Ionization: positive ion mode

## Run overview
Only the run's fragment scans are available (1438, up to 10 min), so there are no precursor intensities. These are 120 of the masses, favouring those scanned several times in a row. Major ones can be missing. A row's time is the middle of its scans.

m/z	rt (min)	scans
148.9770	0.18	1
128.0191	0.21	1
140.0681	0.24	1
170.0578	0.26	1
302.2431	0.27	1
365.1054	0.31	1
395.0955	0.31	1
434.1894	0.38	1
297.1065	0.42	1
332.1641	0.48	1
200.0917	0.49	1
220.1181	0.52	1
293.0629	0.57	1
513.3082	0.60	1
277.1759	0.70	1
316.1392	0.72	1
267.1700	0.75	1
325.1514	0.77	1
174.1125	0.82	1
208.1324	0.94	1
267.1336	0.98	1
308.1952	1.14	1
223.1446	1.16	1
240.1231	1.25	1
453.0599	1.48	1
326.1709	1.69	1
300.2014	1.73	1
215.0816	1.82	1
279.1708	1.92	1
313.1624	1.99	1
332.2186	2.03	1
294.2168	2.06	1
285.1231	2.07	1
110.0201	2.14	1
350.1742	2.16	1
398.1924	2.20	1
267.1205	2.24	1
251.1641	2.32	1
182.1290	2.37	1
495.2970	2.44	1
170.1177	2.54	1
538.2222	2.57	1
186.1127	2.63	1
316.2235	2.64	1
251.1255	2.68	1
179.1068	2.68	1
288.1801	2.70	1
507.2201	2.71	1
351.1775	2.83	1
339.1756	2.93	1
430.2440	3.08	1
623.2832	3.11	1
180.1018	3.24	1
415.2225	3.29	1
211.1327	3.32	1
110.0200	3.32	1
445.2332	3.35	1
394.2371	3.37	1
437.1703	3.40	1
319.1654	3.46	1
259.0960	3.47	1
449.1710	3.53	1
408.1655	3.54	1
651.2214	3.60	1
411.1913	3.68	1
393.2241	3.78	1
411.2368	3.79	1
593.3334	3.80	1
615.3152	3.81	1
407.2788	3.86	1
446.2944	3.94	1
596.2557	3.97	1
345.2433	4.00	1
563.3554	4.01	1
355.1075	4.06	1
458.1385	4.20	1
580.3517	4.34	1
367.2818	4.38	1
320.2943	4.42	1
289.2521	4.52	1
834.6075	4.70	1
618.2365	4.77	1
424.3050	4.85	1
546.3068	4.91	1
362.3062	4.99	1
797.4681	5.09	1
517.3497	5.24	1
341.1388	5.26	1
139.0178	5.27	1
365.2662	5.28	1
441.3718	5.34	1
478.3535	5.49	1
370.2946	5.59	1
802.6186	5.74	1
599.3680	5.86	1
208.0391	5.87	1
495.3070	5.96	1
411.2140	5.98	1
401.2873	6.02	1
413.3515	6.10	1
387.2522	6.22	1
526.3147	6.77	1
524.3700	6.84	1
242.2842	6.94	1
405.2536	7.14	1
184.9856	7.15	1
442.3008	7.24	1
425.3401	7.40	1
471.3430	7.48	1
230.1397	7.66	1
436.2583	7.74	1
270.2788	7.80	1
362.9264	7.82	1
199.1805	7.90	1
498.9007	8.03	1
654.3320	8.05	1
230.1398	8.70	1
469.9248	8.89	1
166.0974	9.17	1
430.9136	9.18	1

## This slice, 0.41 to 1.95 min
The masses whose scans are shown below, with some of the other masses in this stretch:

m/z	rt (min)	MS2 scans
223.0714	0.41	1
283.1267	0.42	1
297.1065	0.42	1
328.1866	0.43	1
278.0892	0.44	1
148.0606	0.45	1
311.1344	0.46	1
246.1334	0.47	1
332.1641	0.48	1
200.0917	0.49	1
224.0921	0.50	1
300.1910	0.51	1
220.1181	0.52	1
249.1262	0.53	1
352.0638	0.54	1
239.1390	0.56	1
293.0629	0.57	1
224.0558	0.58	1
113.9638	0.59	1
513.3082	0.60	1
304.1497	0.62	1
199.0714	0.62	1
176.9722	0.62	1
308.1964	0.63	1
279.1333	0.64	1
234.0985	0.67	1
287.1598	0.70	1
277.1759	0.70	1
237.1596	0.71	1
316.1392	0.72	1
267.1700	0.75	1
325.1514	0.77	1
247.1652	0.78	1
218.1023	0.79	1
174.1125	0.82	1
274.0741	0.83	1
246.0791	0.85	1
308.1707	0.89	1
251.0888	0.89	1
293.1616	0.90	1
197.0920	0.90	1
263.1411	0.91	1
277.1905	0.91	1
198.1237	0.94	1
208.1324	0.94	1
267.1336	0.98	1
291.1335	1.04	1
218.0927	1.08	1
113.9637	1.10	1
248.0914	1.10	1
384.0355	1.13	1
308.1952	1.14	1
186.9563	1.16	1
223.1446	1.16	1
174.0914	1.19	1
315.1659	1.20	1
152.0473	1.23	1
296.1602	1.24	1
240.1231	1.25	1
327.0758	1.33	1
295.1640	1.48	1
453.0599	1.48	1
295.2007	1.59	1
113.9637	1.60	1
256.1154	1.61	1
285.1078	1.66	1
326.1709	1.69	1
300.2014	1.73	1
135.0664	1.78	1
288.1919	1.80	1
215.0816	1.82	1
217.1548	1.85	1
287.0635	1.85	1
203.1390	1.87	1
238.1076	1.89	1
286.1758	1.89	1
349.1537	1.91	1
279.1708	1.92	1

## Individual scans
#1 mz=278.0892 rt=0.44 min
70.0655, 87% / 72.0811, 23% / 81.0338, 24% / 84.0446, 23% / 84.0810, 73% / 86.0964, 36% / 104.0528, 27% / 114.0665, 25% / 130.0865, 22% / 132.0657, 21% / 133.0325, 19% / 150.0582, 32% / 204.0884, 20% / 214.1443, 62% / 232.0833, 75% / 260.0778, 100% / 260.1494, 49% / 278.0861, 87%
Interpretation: Tentative formulas, best first: C11H20NO3S2+ 0.49. Precursor loses H2O to 260.0778, CH2O2 to 232.0833, C2H2O3 to 204.0884. By mass alone: 132.0657 C5H10NO3+, 130.0865 C6H12NO2+, 86.0964 C5H12N+, 84.0810 C5H10N+, 84.0446 C4H6NO+, 81.0338 C5H5O+, 72.0811 C4H10N+, 70.0655 C4H8N+. Often a marker: 86.0964 (leucine or isoleucine immonium), 84.0810 (lysine or pipecolate immonium), 84.0446 (glutamate or glutamine fragment); isomers are possible.

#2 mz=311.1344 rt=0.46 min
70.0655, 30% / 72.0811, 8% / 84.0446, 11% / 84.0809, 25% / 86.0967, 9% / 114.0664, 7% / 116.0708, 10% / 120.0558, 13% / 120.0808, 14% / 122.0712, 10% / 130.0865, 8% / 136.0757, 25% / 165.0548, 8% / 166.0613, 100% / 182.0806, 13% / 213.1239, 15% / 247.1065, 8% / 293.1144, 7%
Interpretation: Best ion formula, uncertain: C13H19N4O5+. (p = 0.57).
Assigned peaks: 70.0655 = C4H8N+ | 72.0811 = C4H10N+ | 84.0446 = C4H6NO+ | 84.0809 = C5H10N+ | 86.0967 = C5H12N+ | 114.0664 = C4H8N3O+ | 116.0708 = C5H10NO2+ | 120.0558 = C6H6N3+ | 120.0808 = C8H10N+ | 122.0712 = C6H8N3+ | 130.0865 = C6H12NO2+ | 136.0757 = C8H10NO+ | 165.0548 = C9H9O3+ | 166.0613 = C7H8N3O2+ | 182.0806 = C9H12NO3+ | 213.1239 = C10H17N2O3+ (loss of C3H2N2O2)

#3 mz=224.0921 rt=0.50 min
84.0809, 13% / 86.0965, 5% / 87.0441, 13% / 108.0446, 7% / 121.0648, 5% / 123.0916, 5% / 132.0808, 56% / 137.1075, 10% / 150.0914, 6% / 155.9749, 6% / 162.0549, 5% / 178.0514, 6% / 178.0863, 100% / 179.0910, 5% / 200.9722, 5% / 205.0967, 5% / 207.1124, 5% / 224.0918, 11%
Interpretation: Ion C11H14NO4+, likely [M+H]+ of C11H13NO4; structure open. (p = 0.98). Class: Carboxylic acids and derivatives.
Assigned peaks: 84.0809 = C5H10N+ | 87.0441 = C4H7O2+ | 108.0446 = C6H6NO+ | 121.0648 = C8H9O+ | 132.0808 = C9H10N+ (loss of C2H4O4) | 150.0914 = C9H12NO+ (loss of C2H2O3) | 162.0549 = C9H8NO2+ (loss of C2H6O2) | 178.0863 = C10H12NO2+ (loss of CH2O2) | 224.0918 = C11H14NO4+ precursor

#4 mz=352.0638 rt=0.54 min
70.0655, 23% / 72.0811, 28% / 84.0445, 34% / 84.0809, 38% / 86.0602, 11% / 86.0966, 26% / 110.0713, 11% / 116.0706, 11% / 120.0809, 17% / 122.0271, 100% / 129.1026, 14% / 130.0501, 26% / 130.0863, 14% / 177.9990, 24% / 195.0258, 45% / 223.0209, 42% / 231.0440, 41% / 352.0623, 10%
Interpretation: Tentative formulas, best first: C11H18N3O6S2+ 0.41. Precursor loses C5H7NO3 to 223.0209. By mass alone: 130.0863 C6H12NO2+, 130.0501 C5H8NO3+, 129.1026 C6H13N2O+, 120.0809 C8H10N+, 116.0706 C5H10NO2+, 110.0713 C5H8N3+, 86.0966 C5H12N+, 86.0602 C4H8NO+, 84.0809 C5H10N+, 84.0445 C4H6NO+, 72.0811 C4H10N+, 70.0655 C4H8N+. Often a marker: 120.0809 (phenylalanine immonium), 86.0966 (leucine or isoleucine immonium), 84.0809 (lysine or pipecolate immonium); isomers are possible.

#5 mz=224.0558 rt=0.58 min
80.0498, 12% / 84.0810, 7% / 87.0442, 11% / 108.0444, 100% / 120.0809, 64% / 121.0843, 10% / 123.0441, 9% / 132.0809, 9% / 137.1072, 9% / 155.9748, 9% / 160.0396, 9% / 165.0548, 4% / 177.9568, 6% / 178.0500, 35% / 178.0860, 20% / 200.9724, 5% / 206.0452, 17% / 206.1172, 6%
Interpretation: Ion C10H10NO5+, likely [M+H]+ of C10H9NO5; structure open. (p = 0.71).
Assigned peaks: 80.0498 = C5H6N+ | 87.0442 = C4H7O2+ | 108.0444 = C6H6NO+ | 123.0441 = C7H7O2+ | 160.0396 = C9H6NO2+ (loss of CH2O2 + H2O) | 165.0548 = C9H9O3+ (loss of CHNO2) | 178.0500 = C9H8NO3+ (loss of CH2O2) | 206.0452 = C10H8NO4+ (loss of H2O)
Possible structures for C10H9NO5 [M+H]+ (probability): O=Cc1ccc2n1C(CC(=O)O)C(=O)OC2 (in silico), p=0.09 | O=C1C=CC(=NC(CC(=O)O)C(=O)O)C=C1 (in silico), p=0.04 | none of these, p=0.87

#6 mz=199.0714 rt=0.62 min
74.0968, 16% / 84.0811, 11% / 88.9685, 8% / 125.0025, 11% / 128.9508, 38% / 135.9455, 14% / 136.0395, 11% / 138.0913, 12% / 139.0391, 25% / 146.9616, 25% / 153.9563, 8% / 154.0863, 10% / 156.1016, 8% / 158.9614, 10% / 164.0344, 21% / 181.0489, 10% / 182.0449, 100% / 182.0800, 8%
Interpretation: Composition C8H11N2O4+; not identified further. (p = 0.98).
Assigned peaks: 84.0811 = C5H10N+ | 136.0395 = C7H6NO2+ (loss of CH5NO2) | 139.0391 = C7H7O3+ (loss of CH4N2O) | 164.0344 = C8H6NO3+ (loss of H2O + NH3) | 182.0449 = C8H8NO4+ (loss of NH3)

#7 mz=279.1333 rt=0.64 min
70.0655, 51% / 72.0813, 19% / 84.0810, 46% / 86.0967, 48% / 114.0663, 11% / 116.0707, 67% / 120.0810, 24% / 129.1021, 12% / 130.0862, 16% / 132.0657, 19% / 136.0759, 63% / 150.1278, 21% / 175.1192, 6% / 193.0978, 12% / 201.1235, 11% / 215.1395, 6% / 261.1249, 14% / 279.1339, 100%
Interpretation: Ion C14H19N2O4+, likely [M+H]+ of C14H18N2O4; structure open. (p = 0.92). Class: Carboxylic acids and derivatives.
Assigned peaks: 70.0655 = C4H8N+ | 72.0813 = C4H10N+ | 84.0810 = C5H10N+ | 86.0967 = C5H12N+ | 116.0707 = C5H10NO2+ | 120.0810 = C8H10N+ | 129.1021 = C6H13N2O+ | 130.0862 = C6H12NO2+ | 132.0657 = C5H10NO3+ | 136.0759 = C8H10NO+ | 150.1278 = C10H16N+ | 193.0978 = C10H13N2O2+ (loss of C4H6O2) | 261.1249 = C14H17N2O3+ (loss of H2O) | 279.1339 = C14H19N2O4+ precursor
Possible structures for C14H18N2O4 [M+H]+ (probability): tyrosyl-proline, NC(Cc1ccc(O)cc1)C(=O)N1CCCC1C(=O)O, p=0.10 | none of these, p=0.90

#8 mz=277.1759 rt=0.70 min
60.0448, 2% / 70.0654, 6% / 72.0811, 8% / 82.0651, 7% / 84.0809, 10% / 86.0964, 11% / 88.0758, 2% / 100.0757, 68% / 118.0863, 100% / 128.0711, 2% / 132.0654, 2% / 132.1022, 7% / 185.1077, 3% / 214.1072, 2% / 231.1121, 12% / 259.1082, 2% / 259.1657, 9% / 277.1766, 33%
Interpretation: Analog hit: 2-Amino-4-ethoxy-3-hydroxybutanoic acid | CCOCC(O)C(N)C(=O)O | [M+H]+ | delta +113.0841 | +C6H11NO. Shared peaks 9, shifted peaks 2. So [M+H]+ of C12H24N2O5. The formula is firmer than the structure.
Assigned peaks: 60.0448 = C2H6NO+ | 70.0654 = C4H8N+ | 82.0651 = C5H8N+ | 88.0758 = C4H10NO+ | 100.0757 = C5H10NO+ | 118.0863 = C5H12NO2+ | 128.0711 = C6H10NO2+ | 259.1657 = C12H23N2O4+ (loss of H2O) | 277.1766 = C12H25N2O5+ precursor

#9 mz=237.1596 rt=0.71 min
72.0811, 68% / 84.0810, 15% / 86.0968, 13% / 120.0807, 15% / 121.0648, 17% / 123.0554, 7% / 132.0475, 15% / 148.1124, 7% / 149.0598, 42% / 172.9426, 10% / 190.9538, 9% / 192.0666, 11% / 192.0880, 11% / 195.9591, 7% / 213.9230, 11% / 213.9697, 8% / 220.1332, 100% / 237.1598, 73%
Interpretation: Ion C13H21N2O2+, likely [M+H]+ of C13H20N2O2; structure open. (p = 0.82).
Assigned peaks: 72.0811 = C4H10N+ | 84.0810 = C5H10N+ | 86.0968 = C5H12N+ | 120.0807 = C8H10N+ | 121.0648 = C8H9O+ | 123.0554 = C6H7N2O+ | 148.1124 = C10H14N+ (loss of C3H7NO2) | 149.0598 = C9H9O2+ (loss of C4H12N2) | 220.1332 = C13H18NO2+ (loss of NH3) | 237.1598 = C13H21N2O2+ precursor
Possible structures for C13H20N2O2 [M+H]+ (probability): N-(4-aminobutyl)-3-(2-hydroxyphenyl)propanamide, NCCCCNC(=O)CCc1ccccc1O, p=0.15 | N-(4-aminobutyl)-3-(4-hydroxyphenyl)propanimidic acid, NCCCCNC(=O)CCc1ccc(O)cc1, p=0.15 | none of these, p=0.70

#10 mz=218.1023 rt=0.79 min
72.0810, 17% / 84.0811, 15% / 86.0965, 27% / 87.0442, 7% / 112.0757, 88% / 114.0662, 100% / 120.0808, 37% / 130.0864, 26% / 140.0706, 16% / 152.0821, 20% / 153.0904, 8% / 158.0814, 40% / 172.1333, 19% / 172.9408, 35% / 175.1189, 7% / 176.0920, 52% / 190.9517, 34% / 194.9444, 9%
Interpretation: Ion C9H16NO5+, likely [M+H]+ of C9H15NO5; structure open. (p = 0.96). Class: Carboxylic acids and derivatives.
Assigned peaks: 72.0810 = C4H10N+ | 84.0811 = C5H10N+ | 86.0965 = C5H12N+ | 87.0442 = C4H7O2+ | 112.0757 = C6H10NO+ | 120.0808 = C8H10N+ | 130.0864 = C6H12NO2+ (loss of C3H4O3) | 140.0706 = C7H10NO2+ (loss of C2H6O3) | 158.0814 = C7H12NO3+ (loss of C2H4O2) | 176.0920 = C7H14NO4+ (loss of C2H2O)
Possible structures for C9H15NO5 [M+H]+ (probability): 2-acetamidoheptanedioic acid, CC(=O)NC(CCCCC(=O)O)C(=O)O (in silico), p=0.12 | none of these, p=0.88

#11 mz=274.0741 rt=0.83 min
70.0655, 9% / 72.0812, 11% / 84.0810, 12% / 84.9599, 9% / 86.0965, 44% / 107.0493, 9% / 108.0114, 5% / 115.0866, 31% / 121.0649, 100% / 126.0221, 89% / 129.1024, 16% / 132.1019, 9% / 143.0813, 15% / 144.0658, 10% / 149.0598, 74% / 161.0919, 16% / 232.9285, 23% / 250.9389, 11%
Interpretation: Ion C11H16NO5S+, likely [M+H]+ of C11H15NO5S; structure open. (p = 0.99). Class: Fatty Acyls.
Assigned peaks: 70.0655 = C4H8N+ | 72.0812 = C4H10N+ | 84.0810 = C5H10N+ | 86.0965 = C5H12N+ | 107.0493 = C7H7O+ | 108.0114 = C2H6NO2S+ | 121.0649 = C8H9O+ | 126.0221 = C2H8NO3S+ | 144.0658 = C6H10NO3+ | 149.0598 = C9H9O2+
Possible structures for C11H15NO5S [M+H]+ (probability): O=C(CCc1cccc(O)c1)NCCS(=O)(=O)O (in silico), p=0.19 | none of these, p=0.81

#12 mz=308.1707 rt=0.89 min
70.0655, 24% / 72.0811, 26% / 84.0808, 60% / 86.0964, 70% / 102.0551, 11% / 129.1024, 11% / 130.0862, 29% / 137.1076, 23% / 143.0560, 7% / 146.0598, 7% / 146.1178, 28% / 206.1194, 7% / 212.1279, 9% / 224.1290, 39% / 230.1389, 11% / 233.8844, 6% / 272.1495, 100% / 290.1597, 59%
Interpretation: Best ion formula, uncertain: C13H26NO7+. (p = 0.52).
Assigned peaks: 70.0655 = C4H8N+ | 72.0811 = C4H10N+ | 84.0808 = C5H10N+ | 86.0964 = C5H12N+ | 102.0551 = C4H8NO2+ | 130.0862 = C6H12NO2+ | 146.0598 = C9H8NO+ | 146.1178 = C7H16NO2+ | 212.1279 = C11H18NO3+ | 224.1290 = C12H18NO3+ | 230.1389 = C11H20NO4+ (loss of C2H6O3) | 272.1495 = C13H22NO5+ (loss of 2 H2O) | 290.1597 = C13H24NO6+ (loss of H2O)

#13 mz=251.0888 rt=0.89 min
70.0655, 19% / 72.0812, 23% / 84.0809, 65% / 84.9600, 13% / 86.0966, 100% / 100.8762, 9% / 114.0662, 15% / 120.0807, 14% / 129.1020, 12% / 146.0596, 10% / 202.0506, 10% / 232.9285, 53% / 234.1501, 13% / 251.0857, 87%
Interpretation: By mass alone: 120.0807 C8H10N+, 114.0662 C4H8N3O+, 86.0966 C5H12N+, 84.0809 C5H10N+, 72.0812 C4H10N+, 70.0655 C4H8N+. Often a marker: 86.0966 (leucine or isoleucine immonium), 84.0809 (lysine or pipecolate immonium), 70.0655 (proline immonium); isomers are possible.

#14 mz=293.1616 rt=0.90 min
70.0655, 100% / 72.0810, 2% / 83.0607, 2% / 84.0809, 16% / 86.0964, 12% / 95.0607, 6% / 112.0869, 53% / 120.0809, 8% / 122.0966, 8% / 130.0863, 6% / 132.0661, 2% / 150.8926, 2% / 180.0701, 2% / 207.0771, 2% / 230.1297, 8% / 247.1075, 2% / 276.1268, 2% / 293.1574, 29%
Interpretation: By mass alone: 130.0863 C6H12NO2+, 122.0966 C8H12N+, 120.0809 C8H10N+, 112.0869 C5H10N3+, 95.0607 C5H7N2+, 86.0964 C5H12N+, 84.0809 C5H10N+, 70.0655 C4H8N+. Often a marker: 84.0809 (lysine or pipecolate immonium), 70.0655 (proline immonium); isomers are possible.

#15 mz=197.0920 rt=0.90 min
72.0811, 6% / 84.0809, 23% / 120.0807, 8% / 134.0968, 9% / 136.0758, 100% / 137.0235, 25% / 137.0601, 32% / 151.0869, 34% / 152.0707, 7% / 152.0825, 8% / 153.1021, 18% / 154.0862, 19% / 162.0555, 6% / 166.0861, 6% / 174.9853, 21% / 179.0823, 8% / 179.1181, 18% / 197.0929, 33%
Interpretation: Composition C9H13N2O3+; not identified further. (p = 1.00).
Assigned peaks: 72.0811 = C4H10N+ | 84.0809 = C5H10N+ | 120.0807 = C8H10N+ (loss of CH3NO3) | 136.0758 = C8H10NO+ (loss of CH3NO2) | 137.0235 = C7H5O3+ (loss of C2H8N2) | 137.0601 = C8H9O2+ (loss of CH4N2O) | 151.0869 = C8H11N2O+ (loss of CH2O2) | 152.0707 = C8H10NO2+ (loss of CH3NO) | 153.1021 = C8H13N2O+ (loss of CO2) | 154.0862 = C8H12NO2+ (loss of HNCO) | 162.0555 = C9H8NO2+ (loss of H2O + NH3) | 179.0823 = C9H11N2O2+ (loss of H2O) | 197.0929 = C9H13N2O3+ precursor

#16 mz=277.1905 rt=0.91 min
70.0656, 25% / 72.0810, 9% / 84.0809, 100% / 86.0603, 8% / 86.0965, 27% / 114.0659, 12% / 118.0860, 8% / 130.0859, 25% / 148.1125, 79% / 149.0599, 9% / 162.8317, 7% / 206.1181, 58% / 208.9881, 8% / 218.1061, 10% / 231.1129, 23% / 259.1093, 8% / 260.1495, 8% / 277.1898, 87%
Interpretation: Composition C16H25N2O2+; not identified further. (p = 0.99).
Assigned peaks: 70.0656 = C4H8N+ | 72.0810 = C4H10N+ | 84.0809 = C5H10N+ | 86.0603 = C4H8NO+ | 86.0965 = C5H12N+ | 118.0860 = C5H12NO2+ | 130.0859 = C6H12NO2+ | 148.1125 = C10H14N+ | 149.0599 = C9H9O2+ | 206.1181 = C12H16NO2+ (loss of C4H9N) | 277.1898 = C16H25N2O2+ precursor

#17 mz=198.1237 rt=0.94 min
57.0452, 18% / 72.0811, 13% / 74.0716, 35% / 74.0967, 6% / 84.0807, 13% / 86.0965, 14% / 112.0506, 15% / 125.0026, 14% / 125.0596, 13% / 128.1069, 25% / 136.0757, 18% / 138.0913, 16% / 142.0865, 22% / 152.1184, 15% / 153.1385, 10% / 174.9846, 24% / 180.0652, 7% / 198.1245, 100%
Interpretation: Composition C9H16N3O2+; not identified further. (p = 0.92).
Assigned peaks: 57.0452 = C2H5N2+ | 72.0811 = C4H10N+ | 74.0967 = C4H12N+ | 84.0807 = C5H10N+ | 86.0965 = C5H12N+ | 112.0506 = C4H6N3O+ (loss of C5H10O) | 125.0596 = C7H9O2+ (loss of C2H7N3) | 128.1069 = C7H14NO+ (loss of C2H2N2O) | 136.0757 = C8H10NO+ (loss of CH6N2O) | 138.0913 = C8H12NO+ (loss of CH4N2O) | 142.0865 = C7H12NO2+ (loss of C2H4N2) | 152.1184 = C8H14N3+ (loss of CH2O2) | 198.1245 = C9H16N3O2+ precursor

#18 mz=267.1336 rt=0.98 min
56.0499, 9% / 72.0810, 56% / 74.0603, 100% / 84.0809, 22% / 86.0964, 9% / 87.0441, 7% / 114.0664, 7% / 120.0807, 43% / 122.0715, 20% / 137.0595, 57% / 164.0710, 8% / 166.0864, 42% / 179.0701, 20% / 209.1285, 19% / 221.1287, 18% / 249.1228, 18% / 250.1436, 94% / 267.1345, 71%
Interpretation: [M+H]+ of C13H18N2O4; probably H-Thr-Phe-OH, CC(O)C(N)C(=O)NC(Cc1ccccc1)C(=O)O or a near isomer. (p = 0.80). Class: Carboxylic acids and derivatives.
Assigned peaks: 56.0499 = C3H6N+ | 72.0810 = C4H10N+ | 74.0603 = C3H8NO+ | 84.0809 = C5H10N+ | 86.0964 = C5H12N+ | 87.0441 = C4H7O2+ | 120.0807 = C8H10N+ | 137.0595 = C8H9O2+ | 164.0710 = C9H10NO2+ | 166.0864 = C9H12NO2+ | 179.0701 = C10H11O3+ (loss of C3H8N2O) | 209.1285 = C11H17N2O2+ (loss of C2H2O2) | 221.1287 = C12H17N2O2+ (loss of CH2O2) | 249.1228 = C13H17N2O3+ (loss of H2O) | 267.1345 = C13H19N2O4+ precursor

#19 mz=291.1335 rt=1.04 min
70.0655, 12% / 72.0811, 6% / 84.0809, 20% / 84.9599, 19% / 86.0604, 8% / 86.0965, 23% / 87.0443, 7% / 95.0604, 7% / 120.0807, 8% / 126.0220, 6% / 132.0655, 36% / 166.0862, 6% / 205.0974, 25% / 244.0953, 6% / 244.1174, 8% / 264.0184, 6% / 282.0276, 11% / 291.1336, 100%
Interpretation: Best ion formula, uncertain: C15H19N2O4+. (p = 0.59).
Assigned peaks: 70.0655 = C4H8N+ | 72.0811 = C4H10N+ | 84.0809 = C5H10N+ | 86.0604 = C4H8NO+ | 86.0965 = C5H12N+ | 87.0443 = C4H7O2+ | 95.0604 = C5H7N2+ | 120.0807 = C8H10N+ | 132.0655 = C5H10NO3+ | 166.0862 = C9H12NO2+ | 205.0974 = C11H13N2O2+ (loss of C4H6O2) | 291.1336 = C15H19N2O4+ precursor

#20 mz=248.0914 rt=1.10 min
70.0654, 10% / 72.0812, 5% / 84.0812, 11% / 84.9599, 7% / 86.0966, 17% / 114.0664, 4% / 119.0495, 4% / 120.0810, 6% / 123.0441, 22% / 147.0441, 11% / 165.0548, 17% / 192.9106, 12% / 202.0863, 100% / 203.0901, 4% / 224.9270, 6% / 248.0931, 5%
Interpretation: Ion C13H14NO4+, likely [M+H]+ of C13H13NO4; structure open. (p = 0.90).
Assigned peaks: 70.0654 = C4H8N+ | 84.0812 = C5H10N+ | 120.0810 = C8H10N+ | 123.0441 = C7H7O2+ | 147.0441 = C9H7O2+ | 165.0548 = C9H9O3+ (loss of C4H5NO) | 202.0863 = C12H12NO2+ (loss of CH2O2) | 248.0931 = C13H14NO4+ precursor
Possible structures for C13H13NO4 [M+H]+ (probability): 2-(but-2-ynoylamino)-3-(4-hydroxyphenyl)propanoic acid, CC#CC(=O)NC(Cc1ccc(O)cc1)C(=O)O, p=0.38 | none of these, p=0.62

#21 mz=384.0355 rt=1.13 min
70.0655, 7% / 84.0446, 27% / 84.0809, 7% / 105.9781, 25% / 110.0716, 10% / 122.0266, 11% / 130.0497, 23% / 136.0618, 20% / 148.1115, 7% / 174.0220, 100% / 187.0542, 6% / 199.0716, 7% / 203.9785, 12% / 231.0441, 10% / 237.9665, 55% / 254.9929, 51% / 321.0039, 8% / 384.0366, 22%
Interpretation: Best ion formula, uncertain: C11H18N3O6S3+. (p = 0.69).
Assigned peaks: 70.0655 = C4H8N+ | 84.0446 = C4H6NO+ | 84.0809 = C5H10N+ | 110.0716 = C5H8N3+ | 122.0266 = C3H8NO2S+ | 130.0497 = C5H8NO3+ | 148.1115 = C10H14N+ | 174.0220 = C6H8NO3S+ | 187.0542 = C7H11N2O2S+ | 199.0716 = C8H11N2O4+ | 203.9785 = C6H6NO3S2+ | 231.0441 = C8H11N2O4S+ | 237.9665 = C6H8NO3S3+ | 254.9929 = C6H11N2O3S3+ | 321.0039 = C10H13N2O4S3+ (loss of CH5NO2) | 384.0366 = C11H18N3O6S3+ precursor
Possible structures for C11H19N3O7S3 [M+H-H2O]+ (probability): NC(CCC(=O)NC(CSSSCC(N)C(=O)O)C(=O)O)C(=O)O (in silico), p=0.09 | NC(CSSSCC(N)C(=O)NC(CCC(=O)O)C(=O)O)C(=O)O (in silico), p=0.08 | none of these, p=0.83

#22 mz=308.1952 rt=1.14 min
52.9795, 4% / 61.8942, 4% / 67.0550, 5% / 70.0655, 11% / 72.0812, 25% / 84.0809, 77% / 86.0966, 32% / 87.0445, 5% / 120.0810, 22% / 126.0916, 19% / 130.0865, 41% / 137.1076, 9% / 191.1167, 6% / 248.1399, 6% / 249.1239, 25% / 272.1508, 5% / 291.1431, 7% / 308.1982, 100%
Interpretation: Best ion formula, uncertain: C16H26N3O3+. A better scan would help confirm this. (p = 0.60).
Assigned peaks: 67.0550 = C5H7+ | 70.0655 = C4H8N+ | 72.0812 = C4H10N+ | 84.0809 = C5H10N+ | 86.0966 = C5H12N+ | 87.0445 = C4H7O2+ | 120.0810 = C8H10N+ | 126.0916 = C7H12NO+ | 130.0865 = C6H12NO2+ | 137.1076 = C8H13N2+ | 248.1399 = C13H18N3O2+ (loss of C3H8O) | 249.1239 = C13H17N2O3+ (loss of C3H9N) | 308.1982 = C16H26N3O3+ precursor

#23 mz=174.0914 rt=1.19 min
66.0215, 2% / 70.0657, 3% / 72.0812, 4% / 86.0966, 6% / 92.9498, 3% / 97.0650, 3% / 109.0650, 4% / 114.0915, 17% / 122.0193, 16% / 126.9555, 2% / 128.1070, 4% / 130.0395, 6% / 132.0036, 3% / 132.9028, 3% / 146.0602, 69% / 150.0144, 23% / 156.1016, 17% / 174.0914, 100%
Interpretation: Best ion formula, uncertain: C11H12NO+.

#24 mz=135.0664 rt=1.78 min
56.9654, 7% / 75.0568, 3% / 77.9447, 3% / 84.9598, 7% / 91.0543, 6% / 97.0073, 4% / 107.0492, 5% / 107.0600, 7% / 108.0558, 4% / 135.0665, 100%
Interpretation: Best ion formula, uncertain: C6H7N4+.

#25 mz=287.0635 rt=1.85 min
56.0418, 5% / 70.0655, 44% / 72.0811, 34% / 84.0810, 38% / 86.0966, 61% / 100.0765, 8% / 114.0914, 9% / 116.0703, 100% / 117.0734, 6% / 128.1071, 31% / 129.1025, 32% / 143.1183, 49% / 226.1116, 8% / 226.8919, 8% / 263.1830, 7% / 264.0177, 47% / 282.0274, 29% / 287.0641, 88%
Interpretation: Tentative formulas, best first: C7H16N2O8P+ 0.59. Under C7H16N2O8P+: peaks explained: 129.1025 C6H13N2O+, 128.1071 C7H14NO+, 116.0703 C5H10NO2+, 114.0914 C6H12NO+, 100.0765 C5H10NO+, 86.0966 C5H12N+, 84.0810 C5H10N+, 72.0811 C4H10N+, 70.0655 C4H8N+.

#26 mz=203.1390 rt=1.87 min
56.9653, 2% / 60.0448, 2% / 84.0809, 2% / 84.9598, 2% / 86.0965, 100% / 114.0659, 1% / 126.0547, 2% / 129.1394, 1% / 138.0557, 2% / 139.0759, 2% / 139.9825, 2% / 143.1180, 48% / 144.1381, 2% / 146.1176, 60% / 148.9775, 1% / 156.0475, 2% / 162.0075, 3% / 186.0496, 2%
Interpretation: Composition C9H19N2O3+; not identified further. (p = 1.00). Class: Carboxylic acids and derivatives.
Assigned peaks: 86.0965 = C5H12N+ | 143.1180 = C7H15N2O+ (loss of C2H4O2) | 146.1176 = C7H16NO2+ (loss of C2H3NO)

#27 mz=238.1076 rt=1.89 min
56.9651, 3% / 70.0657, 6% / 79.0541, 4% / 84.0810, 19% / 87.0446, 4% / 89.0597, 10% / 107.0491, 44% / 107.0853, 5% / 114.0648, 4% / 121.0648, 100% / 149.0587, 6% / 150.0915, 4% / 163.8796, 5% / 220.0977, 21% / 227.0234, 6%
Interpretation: Ion C12H16NO4+, likely [M+H]+ of C12H15NO4; structure open. (p = 0.94).
Assigned peaks: 70.0657 = C4H8N+ | 84.0810 = C5H10N+ | 87.0446 = C4H7O2+ | 89.0597 = C4H9O2+ | 107.0491 = C7H7O+ | 107.0853 = C8H11+ | 121.0648 = C8H9O+ | 150.0915 = C9H12NO+ (loss of C3H4O3) | 220.0977 = C12H14NO3+ (loss of H2O)
Possible structures for C12H15NO4 [M+H]+ (probability): 2-[3-(2-hydroxyphenyl)propanoylamino]propanoic acid, CC(NC(=O)CCc1ccccc1O)C(=O)O, p=0.13 | 2-[3-(4-hydroxyphenyl)propanoylamino]propanoic acid, CC(NC(=O)CCc1ccc(O)cc1)C(=O)O, p=0.09 | none of these, p=0.78

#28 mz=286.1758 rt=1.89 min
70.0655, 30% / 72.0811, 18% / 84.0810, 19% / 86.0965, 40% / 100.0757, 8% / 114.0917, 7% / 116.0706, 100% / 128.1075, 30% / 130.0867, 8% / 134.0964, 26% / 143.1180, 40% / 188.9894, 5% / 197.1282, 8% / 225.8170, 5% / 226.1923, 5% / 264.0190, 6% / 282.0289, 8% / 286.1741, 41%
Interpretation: Ion C13H24N3O4+, likely [M+H]+ of C13H23N3O4; structure open. (p = 0.96). Class: Carboxylic acids and derivatives.
Assigned peaks: 70.0655 = C4H8N+ | 72.0811 = C4H10N+ | 84.0810 = C5H10N+ | 86.0965 = C5H12N+ | 100.0757 = C5H10NO+ | 114.0917 = C6H12NO+ | 116.0706 = C5H10NO2+ | 128.1075 = C7H14NO+ | 130.0867 = C6H12NO2+ | 134.0964 = C9H12N+ | 143.1180 = C7H15N2O+ | 197.1282 = C10H17N2O2+ (loss of C3H7NO2) | 286.1741 = C13H24N3O4+ precursor
Possible structures for C13H23N3O4 [M+H]+ (probability): Gly-Ile-Pro, CCC(C)C(NC(=O)CN)C(=O)N1CCCC1C(=O)O, p=0.33 | CC(C)CC(N)C(=O)NCC(=O)N1CCCC1C(=O)O, p=0.04 | Gly-Leu-Pro, CC(C)CC(NC(=O)CN)C(=O)N1CCCC1C(=O)O, p=0.04 | none of these, p=0.59

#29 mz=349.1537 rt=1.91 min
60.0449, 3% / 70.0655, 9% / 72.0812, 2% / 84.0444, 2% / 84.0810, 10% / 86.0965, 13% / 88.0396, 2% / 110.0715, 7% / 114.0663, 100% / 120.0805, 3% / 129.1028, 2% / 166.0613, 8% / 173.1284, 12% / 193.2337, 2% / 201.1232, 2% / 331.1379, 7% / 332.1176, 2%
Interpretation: Tentative formulas, best first: C13H25N4O5S+ 0.28. By mass alone: 114.0663 C4H8N3O+, 86.0965 C5H12N+, 84.0810 C5H10N+, 70.0655 C4H8N+.

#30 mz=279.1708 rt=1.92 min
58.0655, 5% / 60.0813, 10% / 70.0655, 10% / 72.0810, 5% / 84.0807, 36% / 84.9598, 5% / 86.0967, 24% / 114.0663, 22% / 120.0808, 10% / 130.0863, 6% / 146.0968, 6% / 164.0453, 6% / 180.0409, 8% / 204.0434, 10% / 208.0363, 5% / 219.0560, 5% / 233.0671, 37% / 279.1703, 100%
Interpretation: By mass alone: 146.0968 C10H12N+, 130.0863 C6H12NO2+, 120.0808 C8H10N+, 114.0663 C4H8N3O+, 86.0967 C5H12N+, 84.0807 C5H10N+, 72.0810 C4H10N+, 70.0655 C4H8N+, 60.0813 C3H10N+, 58.0655 C3H8N+. Often a marker: 120.0808 (phenylalanine immonium), 86.0967 (leucine or isoleucine immonium), 84.0807 (lysine or pipecolate immonium); isomers are possible.

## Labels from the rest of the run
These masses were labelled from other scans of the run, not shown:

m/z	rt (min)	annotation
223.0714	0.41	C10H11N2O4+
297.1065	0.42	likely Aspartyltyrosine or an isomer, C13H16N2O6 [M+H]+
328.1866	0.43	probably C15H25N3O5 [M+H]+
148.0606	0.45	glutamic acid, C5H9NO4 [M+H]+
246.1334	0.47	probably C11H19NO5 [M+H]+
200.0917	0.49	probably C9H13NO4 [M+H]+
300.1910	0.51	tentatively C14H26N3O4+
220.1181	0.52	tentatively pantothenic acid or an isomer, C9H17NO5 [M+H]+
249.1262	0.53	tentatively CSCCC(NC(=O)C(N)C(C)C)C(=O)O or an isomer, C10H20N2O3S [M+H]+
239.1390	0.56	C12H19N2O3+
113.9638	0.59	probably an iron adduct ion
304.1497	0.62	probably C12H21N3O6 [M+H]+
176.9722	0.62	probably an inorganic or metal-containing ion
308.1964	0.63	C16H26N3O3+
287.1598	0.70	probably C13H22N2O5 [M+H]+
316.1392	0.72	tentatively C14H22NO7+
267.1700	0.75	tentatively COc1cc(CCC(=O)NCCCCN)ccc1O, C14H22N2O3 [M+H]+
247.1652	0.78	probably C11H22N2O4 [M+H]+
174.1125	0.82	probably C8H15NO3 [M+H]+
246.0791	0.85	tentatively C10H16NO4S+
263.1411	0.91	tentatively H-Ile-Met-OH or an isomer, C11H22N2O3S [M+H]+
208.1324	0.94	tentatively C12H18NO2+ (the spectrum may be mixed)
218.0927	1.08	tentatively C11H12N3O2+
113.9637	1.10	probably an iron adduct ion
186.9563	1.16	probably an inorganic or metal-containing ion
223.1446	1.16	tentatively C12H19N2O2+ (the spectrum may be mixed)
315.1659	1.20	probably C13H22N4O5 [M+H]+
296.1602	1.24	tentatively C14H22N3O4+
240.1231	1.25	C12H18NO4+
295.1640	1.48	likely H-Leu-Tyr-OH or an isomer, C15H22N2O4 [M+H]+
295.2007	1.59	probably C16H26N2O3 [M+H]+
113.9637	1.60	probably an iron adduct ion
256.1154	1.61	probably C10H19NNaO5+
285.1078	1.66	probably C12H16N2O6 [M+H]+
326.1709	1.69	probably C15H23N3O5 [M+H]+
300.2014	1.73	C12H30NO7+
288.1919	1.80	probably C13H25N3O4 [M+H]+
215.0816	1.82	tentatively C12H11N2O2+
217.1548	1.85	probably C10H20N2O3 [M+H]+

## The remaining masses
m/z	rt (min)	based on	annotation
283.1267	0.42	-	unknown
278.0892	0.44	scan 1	unknown
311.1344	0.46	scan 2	tentatively C13H19N4O5+
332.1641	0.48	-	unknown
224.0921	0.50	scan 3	probably C11H13NO4 [M+H]+
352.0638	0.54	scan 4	unknown
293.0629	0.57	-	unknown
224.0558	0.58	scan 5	probably C10H9NO5 [M+H]+
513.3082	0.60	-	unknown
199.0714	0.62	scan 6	C8H11N2O4+
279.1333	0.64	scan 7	probably C14H18N2O4 [M+H]+
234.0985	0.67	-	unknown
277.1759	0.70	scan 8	probably C12H24N2O5 [M+H]+
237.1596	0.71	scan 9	probably C13H20N2O2 [M+H]+
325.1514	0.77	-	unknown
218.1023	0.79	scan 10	probably C9H15NO5 [M+H]+
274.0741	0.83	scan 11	probably C11H15NO5S [M+H]+
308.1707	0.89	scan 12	tentatively C13H26NO7+
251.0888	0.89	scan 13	unknown
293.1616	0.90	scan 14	unknown
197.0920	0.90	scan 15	C9H13N2O3+
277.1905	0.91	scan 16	C16H25N2O2+
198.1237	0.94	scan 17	C9H16N3O2+
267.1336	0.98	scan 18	likely H-Thr-Phe-OH or an isomer, C13H18N2O4 [M+H]+
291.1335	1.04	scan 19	tentatively C15H19N2O4+
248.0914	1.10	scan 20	probably C13H13NO4 [M+H]+
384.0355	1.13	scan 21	tentatively C11H18N3O6S3+
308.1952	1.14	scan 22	tentatively C16H26N3O3+
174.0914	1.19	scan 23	tentatively C11H12NO+
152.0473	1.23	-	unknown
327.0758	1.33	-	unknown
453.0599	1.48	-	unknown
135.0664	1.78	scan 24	tentatively C6H7N4+
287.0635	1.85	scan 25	unknown
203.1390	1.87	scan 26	C9H19N2O3+
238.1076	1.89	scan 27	probably C12H15NO4 [M+H]+
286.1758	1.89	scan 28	probably C13H23N3O4 [M+H]+
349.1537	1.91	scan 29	unknown
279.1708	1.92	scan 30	unknown